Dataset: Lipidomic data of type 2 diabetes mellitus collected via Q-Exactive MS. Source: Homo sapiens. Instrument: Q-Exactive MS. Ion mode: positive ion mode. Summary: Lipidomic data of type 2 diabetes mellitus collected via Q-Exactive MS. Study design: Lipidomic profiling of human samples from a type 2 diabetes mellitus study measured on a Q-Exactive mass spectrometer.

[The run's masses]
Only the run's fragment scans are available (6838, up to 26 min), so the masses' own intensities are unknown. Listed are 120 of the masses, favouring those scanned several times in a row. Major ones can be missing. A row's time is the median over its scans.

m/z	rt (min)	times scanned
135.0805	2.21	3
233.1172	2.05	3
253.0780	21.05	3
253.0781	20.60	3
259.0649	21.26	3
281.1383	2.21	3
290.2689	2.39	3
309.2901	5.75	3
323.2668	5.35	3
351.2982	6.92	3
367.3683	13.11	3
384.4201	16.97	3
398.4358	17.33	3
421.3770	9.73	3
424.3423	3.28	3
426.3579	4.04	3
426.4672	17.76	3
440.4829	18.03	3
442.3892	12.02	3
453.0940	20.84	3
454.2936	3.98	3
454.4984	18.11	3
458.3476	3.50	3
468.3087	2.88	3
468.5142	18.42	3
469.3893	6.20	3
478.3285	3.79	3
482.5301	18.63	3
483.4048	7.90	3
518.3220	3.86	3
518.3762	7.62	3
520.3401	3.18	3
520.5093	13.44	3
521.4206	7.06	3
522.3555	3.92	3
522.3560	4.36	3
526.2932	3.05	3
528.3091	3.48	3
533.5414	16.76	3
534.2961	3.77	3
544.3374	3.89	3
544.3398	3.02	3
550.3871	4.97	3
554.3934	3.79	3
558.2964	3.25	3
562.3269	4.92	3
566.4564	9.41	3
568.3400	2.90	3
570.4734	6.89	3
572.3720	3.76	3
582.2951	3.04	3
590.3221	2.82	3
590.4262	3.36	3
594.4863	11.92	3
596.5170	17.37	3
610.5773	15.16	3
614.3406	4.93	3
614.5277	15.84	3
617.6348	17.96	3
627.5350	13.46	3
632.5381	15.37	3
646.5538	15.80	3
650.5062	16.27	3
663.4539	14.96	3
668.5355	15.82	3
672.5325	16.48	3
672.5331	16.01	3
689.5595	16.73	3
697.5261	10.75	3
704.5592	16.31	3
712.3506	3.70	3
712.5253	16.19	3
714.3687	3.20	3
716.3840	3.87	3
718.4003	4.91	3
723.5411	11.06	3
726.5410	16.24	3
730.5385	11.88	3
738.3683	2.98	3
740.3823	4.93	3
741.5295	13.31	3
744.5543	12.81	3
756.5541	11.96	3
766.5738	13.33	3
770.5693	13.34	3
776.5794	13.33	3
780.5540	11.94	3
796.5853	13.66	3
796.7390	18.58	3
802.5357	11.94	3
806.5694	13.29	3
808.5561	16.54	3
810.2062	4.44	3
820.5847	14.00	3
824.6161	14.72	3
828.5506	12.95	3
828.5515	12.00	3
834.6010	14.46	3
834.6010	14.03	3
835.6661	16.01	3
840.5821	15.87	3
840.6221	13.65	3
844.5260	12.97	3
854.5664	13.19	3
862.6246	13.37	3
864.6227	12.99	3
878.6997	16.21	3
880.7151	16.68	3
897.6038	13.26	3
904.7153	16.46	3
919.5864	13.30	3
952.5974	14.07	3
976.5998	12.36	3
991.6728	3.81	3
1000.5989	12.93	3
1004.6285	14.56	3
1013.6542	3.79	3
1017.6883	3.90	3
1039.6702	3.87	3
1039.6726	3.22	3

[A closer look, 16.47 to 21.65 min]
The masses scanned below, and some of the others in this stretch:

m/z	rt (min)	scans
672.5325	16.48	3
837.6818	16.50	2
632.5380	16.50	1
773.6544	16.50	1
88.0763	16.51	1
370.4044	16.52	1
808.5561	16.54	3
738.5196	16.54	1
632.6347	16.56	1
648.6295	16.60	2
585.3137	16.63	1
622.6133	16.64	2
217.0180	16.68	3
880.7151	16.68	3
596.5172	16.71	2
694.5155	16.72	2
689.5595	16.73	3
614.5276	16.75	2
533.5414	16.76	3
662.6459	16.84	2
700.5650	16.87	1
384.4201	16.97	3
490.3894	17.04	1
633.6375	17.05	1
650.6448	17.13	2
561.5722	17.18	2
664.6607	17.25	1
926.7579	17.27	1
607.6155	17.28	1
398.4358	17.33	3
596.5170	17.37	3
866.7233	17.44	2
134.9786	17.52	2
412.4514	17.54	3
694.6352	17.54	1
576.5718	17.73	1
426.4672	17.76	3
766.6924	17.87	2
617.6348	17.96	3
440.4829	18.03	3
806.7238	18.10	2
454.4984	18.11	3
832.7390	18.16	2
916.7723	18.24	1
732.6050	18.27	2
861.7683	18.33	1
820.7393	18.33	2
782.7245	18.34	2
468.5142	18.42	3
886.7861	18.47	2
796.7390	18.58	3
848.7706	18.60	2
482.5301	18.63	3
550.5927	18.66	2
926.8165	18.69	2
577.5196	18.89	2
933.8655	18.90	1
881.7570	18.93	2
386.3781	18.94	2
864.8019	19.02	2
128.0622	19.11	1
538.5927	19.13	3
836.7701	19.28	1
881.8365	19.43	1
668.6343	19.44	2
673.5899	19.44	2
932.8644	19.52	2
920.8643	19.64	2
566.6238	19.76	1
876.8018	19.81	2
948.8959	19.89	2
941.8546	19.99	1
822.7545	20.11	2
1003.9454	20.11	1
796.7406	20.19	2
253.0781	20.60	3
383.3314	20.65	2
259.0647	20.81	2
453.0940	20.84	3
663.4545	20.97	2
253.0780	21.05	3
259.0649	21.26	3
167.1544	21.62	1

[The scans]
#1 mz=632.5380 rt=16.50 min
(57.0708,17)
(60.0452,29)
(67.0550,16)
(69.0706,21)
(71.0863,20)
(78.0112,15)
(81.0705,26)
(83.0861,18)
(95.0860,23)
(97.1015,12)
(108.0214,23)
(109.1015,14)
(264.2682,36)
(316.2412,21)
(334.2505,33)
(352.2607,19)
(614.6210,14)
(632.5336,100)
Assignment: Low-mass fragments fit 109.1015 C8H13+, 97.1015 C7H13+, 95.0860 C7H11+, 83.0861 C6H11+, 81.0705 C6H9+, 71.0863 C5H11+, 69.0706 C5H9+, 67.0550 C5H7+. No formula scored well. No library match.

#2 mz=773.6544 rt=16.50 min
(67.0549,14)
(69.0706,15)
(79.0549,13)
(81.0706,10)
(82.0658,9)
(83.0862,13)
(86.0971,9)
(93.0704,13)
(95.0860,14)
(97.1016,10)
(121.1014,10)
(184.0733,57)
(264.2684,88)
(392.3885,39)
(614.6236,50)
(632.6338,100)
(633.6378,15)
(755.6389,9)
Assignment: The ion is C44H90N2O6P+.

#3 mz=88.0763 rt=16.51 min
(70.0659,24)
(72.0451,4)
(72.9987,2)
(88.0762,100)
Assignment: The ion is C4H10NO+. Confidence 0.92.
Ranked candidates: Diethanolamine, OCCNCCO as [M+H-H2O]+ (28%); 1,2-dimethylaziridin-2-ol, CN1CC1(C)O as [M+H]+ (5%); 2-(1-Aziridinyl)ethanol, OCCN1CC1 as [M+H]+ (4%); none of these (63%)
Annotated peaks: 70.0659 C4H8N+ (loss of H2O); 72.0451 C3H6NO+ (loss of CH4); 88.0762 C4H10NO+ precursor

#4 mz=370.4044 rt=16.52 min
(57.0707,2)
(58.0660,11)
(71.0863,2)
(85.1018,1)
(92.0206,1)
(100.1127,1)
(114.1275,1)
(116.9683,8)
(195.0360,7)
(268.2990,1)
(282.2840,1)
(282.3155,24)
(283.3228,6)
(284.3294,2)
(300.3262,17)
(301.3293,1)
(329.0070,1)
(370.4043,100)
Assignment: The ion is C24H52NO+.

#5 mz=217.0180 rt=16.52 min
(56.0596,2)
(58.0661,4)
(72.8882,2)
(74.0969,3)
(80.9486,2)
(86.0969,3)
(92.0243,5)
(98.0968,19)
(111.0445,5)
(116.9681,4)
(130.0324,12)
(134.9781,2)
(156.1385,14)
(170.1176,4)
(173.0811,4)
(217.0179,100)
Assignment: Likely inorganic or metal-containing ion. A better scan would help confirm this. Confidence 0.78.

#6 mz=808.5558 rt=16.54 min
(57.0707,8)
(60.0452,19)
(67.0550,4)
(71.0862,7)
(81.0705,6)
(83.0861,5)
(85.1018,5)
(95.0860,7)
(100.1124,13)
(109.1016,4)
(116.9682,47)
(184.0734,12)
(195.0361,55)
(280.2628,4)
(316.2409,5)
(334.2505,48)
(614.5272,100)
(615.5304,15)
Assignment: Low-mass fragments fit 100.1124 C6H14N+, 95.0860 C7H11+, 81.0705 C6H9+, 71.0862 C5H11+. No formula scored well. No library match.

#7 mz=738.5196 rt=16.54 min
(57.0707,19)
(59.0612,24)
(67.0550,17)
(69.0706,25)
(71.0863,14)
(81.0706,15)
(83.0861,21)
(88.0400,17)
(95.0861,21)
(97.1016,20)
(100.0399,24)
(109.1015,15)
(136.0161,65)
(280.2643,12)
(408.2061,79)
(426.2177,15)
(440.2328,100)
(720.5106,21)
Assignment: Precursor loses H2O to 720.5106. Low-mass fragments fit 109.1015 C8H13+, 100.0399 C4H6NO2+, 97.1016 C7H13+, 95.0861 C7H11+, 88.0400 C3H6NO2+, 83.0861 C6H11+, 81.0706 C6H9+, 69.0706 C5H9+, 67.0550 C5H7+. No formula scored well. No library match.

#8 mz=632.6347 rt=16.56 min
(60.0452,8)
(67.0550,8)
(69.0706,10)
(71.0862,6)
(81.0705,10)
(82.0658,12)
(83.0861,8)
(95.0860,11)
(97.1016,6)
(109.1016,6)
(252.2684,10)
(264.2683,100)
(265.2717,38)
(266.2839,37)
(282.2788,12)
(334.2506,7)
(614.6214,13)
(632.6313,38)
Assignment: The ion is C42H82NO2+.

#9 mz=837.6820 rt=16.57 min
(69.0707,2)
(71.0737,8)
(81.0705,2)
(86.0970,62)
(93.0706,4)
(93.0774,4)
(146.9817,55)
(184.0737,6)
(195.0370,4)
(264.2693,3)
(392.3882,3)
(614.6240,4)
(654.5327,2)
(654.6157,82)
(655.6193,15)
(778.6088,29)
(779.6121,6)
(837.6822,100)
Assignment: The ion is C47H95N2NaO6P+.

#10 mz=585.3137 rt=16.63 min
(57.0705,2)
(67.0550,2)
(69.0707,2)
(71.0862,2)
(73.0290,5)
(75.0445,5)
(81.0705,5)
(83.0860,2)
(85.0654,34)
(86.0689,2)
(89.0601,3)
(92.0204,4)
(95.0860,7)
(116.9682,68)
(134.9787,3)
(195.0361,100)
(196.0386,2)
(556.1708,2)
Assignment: Low-mass fragments fit 95.0860 C7H11+, 85.0654 C5H9O+. No formula scored well. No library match.

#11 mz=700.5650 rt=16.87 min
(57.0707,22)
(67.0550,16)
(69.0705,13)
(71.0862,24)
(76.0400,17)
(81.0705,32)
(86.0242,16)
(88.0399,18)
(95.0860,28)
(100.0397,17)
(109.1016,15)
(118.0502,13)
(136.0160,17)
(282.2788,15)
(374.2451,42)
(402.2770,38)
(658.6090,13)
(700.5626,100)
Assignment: Low-mass fragments fit 118.0502 C4H8NO3+, 109.1016 C8H13+, 100.0397 C4H6NO2+, 95.0860 C7H11+, 88.0399 C3H6NO2+, 86.0242 C3H4NO2+, 81.0705 C6H9+, 76.0400 C2H6NO2+, 71.0862 C5H11+, 69.0705 C5H9+, 67.0550 C5H7+. No formula scored well. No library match.

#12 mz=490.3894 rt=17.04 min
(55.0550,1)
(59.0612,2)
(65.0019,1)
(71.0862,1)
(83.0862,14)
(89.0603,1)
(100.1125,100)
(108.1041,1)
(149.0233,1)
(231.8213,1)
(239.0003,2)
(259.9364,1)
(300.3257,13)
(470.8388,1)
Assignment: C30H52NO4+; most likely C30H51NO4 as [M+H]+. No structure assigned. Confidence 0.78. Likely class: Steroids and steroid derivatives.
Annotated peaks: 83.0862 C6H11+; 100.1125 C6H14N+

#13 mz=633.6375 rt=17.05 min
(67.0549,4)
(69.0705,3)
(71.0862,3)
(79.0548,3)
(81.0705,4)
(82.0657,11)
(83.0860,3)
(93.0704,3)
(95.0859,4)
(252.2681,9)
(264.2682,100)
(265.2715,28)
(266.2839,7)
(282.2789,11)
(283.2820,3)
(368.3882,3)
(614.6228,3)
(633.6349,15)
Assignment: Tentative composition C42H82NO2+. What was isolated is the M+1 isotope of that ion.

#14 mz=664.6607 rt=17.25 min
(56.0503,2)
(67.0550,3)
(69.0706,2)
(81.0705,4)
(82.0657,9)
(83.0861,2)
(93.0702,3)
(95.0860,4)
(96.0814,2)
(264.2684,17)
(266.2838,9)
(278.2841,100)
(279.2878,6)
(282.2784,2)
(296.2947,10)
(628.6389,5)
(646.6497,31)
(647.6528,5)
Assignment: The ion is C43H86NO3+.

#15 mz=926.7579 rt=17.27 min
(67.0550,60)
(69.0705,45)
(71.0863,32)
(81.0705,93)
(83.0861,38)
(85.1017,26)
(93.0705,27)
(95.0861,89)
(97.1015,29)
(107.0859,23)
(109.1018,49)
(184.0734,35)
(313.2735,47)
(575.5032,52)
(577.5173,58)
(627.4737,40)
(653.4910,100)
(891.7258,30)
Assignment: Precursor loses H2O + NH3 to 891.7258. Low-mass fragments fit 109.1018 C8H13+, 107.0859 C8H11+, 97.1015 C7H13+, 95.0861 C7H11+, 93.0705 C7H9+, 85.1017 C6H13+, 83.0861 C6H11+, 81.0705 C6H9+, 71.0863 C5H11+, 69.0705 C5H9+, 67.0550 C5H7+. No formula scored well. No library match.

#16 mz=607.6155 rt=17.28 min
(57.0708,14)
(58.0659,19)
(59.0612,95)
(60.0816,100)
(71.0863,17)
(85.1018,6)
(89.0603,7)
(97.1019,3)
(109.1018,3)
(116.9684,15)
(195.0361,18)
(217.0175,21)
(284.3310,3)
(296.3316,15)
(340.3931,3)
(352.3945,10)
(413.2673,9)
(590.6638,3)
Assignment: Low-mass fragments fit 89.0603 C4H9O2+, 85.1018 C6H13+. No formula scored well. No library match.

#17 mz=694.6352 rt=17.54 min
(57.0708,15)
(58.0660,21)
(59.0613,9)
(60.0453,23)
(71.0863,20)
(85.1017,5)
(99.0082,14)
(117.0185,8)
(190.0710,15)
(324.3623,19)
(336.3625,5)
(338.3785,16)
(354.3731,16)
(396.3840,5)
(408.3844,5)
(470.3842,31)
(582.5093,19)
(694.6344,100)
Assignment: Tentative composition C43H84NO5+. Another ion of the same compound would help confirm this. Confidence 0.51.
Annotated peaks: 57.0708 C4H9+; 58.0660 C3H8N+; 60.0453 C2H6NO+; 71.0863 C5H11+; 85.1017 C6H13+; 99.0082 C4H3O3+; 117.0185 C4H5O4+; 190.0710 C7H12NO5+; 338.3785 C23H48N+; 396.3840 C25H50NO2+; 408.3844 C26H50NO2+; 694.6344 C43H84NO5+ precursor

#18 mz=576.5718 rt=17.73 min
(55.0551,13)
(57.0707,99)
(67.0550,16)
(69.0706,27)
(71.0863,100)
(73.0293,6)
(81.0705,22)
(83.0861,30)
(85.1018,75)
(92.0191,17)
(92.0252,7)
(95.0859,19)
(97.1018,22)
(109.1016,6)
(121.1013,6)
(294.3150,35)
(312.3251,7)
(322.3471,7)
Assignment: Tentative composition C38H74NO2+. Confidence 0.80.
Annotated peaks: 55.0551 C4H7+; 57.0707 C4H9+; 67.0550 C5H7+; 69.0706 C5H9+; 71.0863 C5H11+; 73.0293 C3H5O2+; 81.0705 C6H9+; 83.0861 C6H11+; 85.1018 C6H13+; 95.0859 C7H11+; 97.1018 C7H13+; 109.1016 C8H13+; 121.1013 C9H13+; 322.3471 C22H44N+

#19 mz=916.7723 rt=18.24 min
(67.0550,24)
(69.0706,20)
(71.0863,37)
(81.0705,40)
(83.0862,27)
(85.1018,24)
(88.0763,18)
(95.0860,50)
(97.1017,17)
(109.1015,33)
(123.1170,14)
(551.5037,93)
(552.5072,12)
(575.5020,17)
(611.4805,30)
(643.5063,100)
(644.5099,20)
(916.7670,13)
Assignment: Low-mass fragments fit 123.1170 C9H15+, 109.1015 C8H13+, 97.1017 C7H13+, 95.0860 C7H11+, 88.0763 C4H10NO+, 85.1018 C6H13+, 83.0862 C6H11+, 81.0705 C6H9+, 71.0863 C5H11+, 69.0706 C5H9+, 67.0550 C5H7+. No formula scored well. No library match.

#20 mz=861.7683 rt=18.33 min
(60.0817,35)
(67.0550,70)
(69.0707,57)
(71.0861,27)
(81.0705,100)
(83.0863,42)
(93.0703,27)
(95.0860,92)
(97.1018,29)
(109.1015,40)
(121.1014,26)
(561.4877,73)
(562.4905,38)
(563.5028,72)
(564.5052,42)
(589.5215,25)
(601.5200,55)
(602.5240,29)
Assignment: Tentative composition C53H101N2O6+. Another ion of the same compound would help confirm this. Confidence 0.63.
Annotated peaks: 60.0817 C3H10N+; 67.0550 C5H7+; 69.0707 C5H9+; 71.0861 C5H11+; 81.0705 C6H9+; 83.0863 C6H11+; 93.0703 C7H9+; 95.0860 C7H11+; 97.1018 C7H13+; 109.1015 C8H13+; 121.1014 C9H13+; 561.4877 C31H65N2O6+; 563.5028 C31H67N2O6+; 589.5215 C38H69O4+; 601.5200 C39H69O4+

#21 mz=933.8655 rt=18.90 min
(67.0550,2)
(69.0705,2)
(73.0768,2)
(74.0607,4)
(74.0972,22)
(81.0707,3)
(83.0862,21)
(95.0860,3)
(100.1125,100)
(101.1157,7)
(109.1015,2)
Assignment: Low-mass fragments fit 100.1125 C6H14N+, 83.0862 C6H11+, 74.0972 C4H12N+. No formula scored well. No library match.

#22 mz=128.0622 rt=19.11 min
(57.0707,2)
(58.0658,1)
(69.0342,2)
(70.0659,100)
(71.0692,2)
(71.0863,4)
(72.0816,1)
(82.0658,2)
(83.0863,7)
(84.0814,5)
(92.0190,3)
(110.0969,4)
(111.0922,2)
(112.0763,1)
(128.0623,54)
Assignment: No formula scored well. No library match.

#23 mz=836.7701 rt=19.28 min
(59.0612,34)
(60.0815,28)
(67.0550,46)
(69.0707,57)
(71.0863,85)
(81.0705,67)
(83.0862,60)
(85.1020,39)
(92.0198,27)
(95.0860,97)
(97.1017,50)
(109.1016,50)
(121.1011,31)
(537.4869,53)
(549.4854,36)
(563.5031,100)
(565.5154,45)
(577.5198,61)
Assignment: The ion is C52H102NO6+. Confidence 1.00. Likely class: Glycerolipids.
Annotated peaks: 67.0550 C5H7+; 69.0707 C5H9+; 71.0863 C5H11+; 81.0705 C6H9+; 83.0862 C6H11+; 85.1020 C6H13+; 95.0860 C7H11+; 97.1017 C7H13+; 109.1016 C8H13+; 121.1011 C9H13+; 577.5198 C37H69O4+

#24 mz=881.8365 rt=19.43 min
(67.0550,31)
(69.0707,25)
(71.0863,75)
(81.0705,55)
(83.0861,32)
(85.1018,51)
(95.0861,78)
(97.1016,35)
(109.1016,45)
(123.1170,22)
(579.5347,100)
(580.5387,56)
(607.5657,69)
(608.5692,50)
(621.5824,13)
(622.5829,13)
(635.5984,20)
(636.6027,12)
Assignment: The ion is C55H110NO6+. What was isolated is the M+1 isotope of that ion. Confidence 0.92.

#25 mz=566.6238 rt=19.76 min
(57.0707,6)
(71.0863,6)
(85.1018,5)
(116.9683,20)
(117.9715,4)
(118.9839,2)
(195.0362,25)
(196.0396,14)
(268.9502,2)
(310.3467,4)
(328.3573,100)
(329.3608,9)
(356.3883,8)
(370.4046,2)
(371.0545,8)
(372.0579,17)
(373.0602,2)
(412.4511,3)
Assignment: Low-mass fragments fit 85.1018 C6H13+, 71.0863 C5H11+. No formula scored well. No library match.

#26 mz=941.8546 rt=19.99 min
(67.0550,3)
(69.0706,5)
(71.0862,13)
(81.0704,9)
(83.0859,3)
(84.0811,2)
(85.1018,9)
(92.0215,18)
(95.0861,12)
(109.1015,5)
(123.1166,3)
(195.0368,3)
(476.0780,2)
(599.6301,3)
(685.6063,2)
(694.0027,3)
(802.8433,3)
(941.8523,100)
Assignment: Low-mass fragments fit 109.1015 C8H13+, 95.0861 C7H11+, 85.1018 C6H13+, 84.0811 C5H10N+, 83.0859 C6H11+, 81.0704 C6H9+, 71.0862 C5H11+, 69.0706 C5H9+. No formula scored well. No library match.

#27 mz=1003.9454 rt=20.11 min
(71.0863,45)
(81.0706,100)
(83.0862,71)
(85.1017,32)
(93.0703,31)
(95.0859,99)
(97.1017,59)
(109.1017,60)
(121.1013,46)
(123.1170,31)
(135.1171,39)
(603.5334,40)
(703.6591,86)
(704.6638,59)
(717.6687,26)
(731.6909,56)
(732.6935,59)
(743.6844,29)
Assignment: Tentative composition C64H124NO6+.

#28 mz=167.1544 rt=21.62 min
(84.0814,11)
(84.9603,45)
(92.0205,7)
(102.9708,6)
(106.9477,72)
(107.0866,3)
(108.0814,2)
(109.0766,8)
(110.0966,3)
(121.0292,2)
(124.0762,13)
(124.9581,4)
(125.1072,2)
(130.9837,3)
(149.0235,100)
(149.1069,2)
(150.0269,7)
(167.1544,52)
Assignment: Tentative composition C10H19N2+. This spectrum alone may not be enough to confirm it. Much of the strong signal is not assigned to this ion.

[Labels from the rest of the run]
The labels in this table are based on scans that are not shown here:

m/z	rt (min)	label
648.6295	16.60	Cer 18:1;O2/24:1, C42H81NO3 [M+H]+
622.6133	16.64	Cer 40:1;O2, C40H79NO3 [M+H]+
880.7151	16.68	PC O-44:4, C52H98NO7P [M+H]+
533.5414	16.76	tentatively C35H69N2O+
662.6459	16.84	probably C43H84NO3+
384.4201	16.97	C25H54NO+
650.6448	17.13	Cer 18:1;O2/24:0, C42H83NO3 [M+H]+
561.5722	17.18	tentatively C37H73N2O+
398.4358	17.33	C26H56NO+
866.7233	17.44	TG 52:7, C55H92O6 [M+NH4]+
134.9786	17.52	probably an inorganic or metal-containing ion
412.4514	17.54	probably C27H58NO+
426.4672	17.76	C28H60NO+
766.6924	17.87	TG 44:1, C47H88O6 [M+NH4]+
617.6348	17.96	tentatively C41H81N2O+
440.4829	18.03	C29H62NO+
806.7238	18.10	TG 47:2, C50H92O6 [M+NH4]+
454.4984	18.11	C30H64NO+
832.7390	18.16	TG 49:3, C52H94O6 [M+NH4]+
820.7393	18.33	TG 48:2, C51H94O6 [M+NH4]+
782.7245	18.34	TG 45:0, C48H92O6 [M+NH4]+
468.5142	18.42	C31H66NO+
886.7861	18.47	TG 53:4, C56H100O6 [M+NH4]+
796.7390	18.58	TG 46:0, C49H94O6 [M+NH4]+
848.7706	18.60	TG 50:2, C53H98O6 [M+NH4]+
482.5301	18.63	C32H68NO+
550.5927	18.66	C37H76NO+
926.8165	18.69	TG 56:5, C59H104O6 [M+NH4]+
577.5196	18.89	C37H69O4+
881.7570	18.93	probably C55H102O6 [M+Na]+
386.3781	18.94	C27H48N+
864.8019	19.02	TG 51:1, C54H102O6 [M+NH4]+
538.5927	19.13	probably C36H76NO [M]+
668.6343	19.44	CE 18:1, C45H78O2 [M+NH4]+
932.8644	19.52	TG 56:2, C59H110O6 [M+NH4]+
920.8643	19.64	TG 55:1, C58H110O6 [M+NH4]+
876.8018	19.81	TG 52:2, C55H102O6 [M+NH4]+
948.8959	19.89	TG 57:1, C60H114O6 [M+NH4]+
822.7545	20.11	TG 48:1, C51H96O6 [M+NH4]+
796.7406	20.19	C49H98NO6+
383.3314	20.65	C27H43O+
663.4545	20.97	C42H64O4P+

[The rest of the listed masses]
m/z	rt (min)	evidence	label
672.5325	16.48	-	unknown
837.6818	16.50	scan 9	probably C47H95N2NaO6P+
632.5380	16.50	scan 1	unknown
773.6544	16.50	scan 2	probably C44H90N2O6P+
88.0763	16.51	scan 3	C4H10NO+
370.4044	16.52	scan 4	probably C24H52NO+
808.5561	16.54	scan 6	unknown
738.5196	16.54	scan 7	unknown
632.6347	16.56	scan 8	probably C42H82NO2+
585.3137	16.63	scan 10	unknown
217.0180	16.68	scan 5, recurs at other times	probably an inorganic or metal-containing ion (perhaps background, or a peak's tail)
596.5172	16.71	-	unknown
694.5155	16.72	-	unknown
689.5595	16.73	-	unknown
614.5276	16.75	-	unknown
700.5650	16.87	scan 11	unknown
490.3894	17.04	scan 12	probably C30H51NO4 [M+H]+
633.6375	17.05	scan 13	perhaps an isotope peak of C42H82NO2+
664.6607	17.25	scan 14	probably C43H86NO3+
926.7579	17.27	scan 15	unknown
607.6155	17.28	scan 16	unknown
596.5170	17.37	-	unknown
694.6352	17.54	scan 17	tentatively C43H84NO5+
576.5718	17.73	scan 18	tentatively C38H74NO2+
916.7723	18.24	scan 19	unknown
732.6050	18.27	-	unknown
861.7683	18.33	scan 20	tentatively C53H101N2O6+
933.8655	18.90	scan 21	unknown
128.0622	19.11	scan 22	unknown
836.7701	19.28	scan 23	C52H102NO6+
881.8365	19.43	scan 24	perhaps an isotope peak of C55H110NO6+
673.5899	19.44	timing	probably [M+Na]+ of the molecule that gives 668.6343 (CE 18:1)
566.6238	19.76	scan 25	unknown
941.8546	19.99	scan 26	unknown
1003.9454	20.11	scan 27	perhaps an isotope peak of C64H124NO6+
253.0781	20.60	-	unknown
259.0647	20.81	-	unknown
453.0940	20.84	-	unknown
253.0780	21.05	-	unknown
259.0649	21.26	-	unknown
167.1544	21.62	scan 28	tentatively C10H19N2+ (the spectrum may be mixed)

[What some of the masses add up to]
- At 19.44 min, 2 masses probably come from one molecule, CE 18:1 (C45H78O2): 668.6343 [M+NH4]+ and 673.5899 [M+Na]+.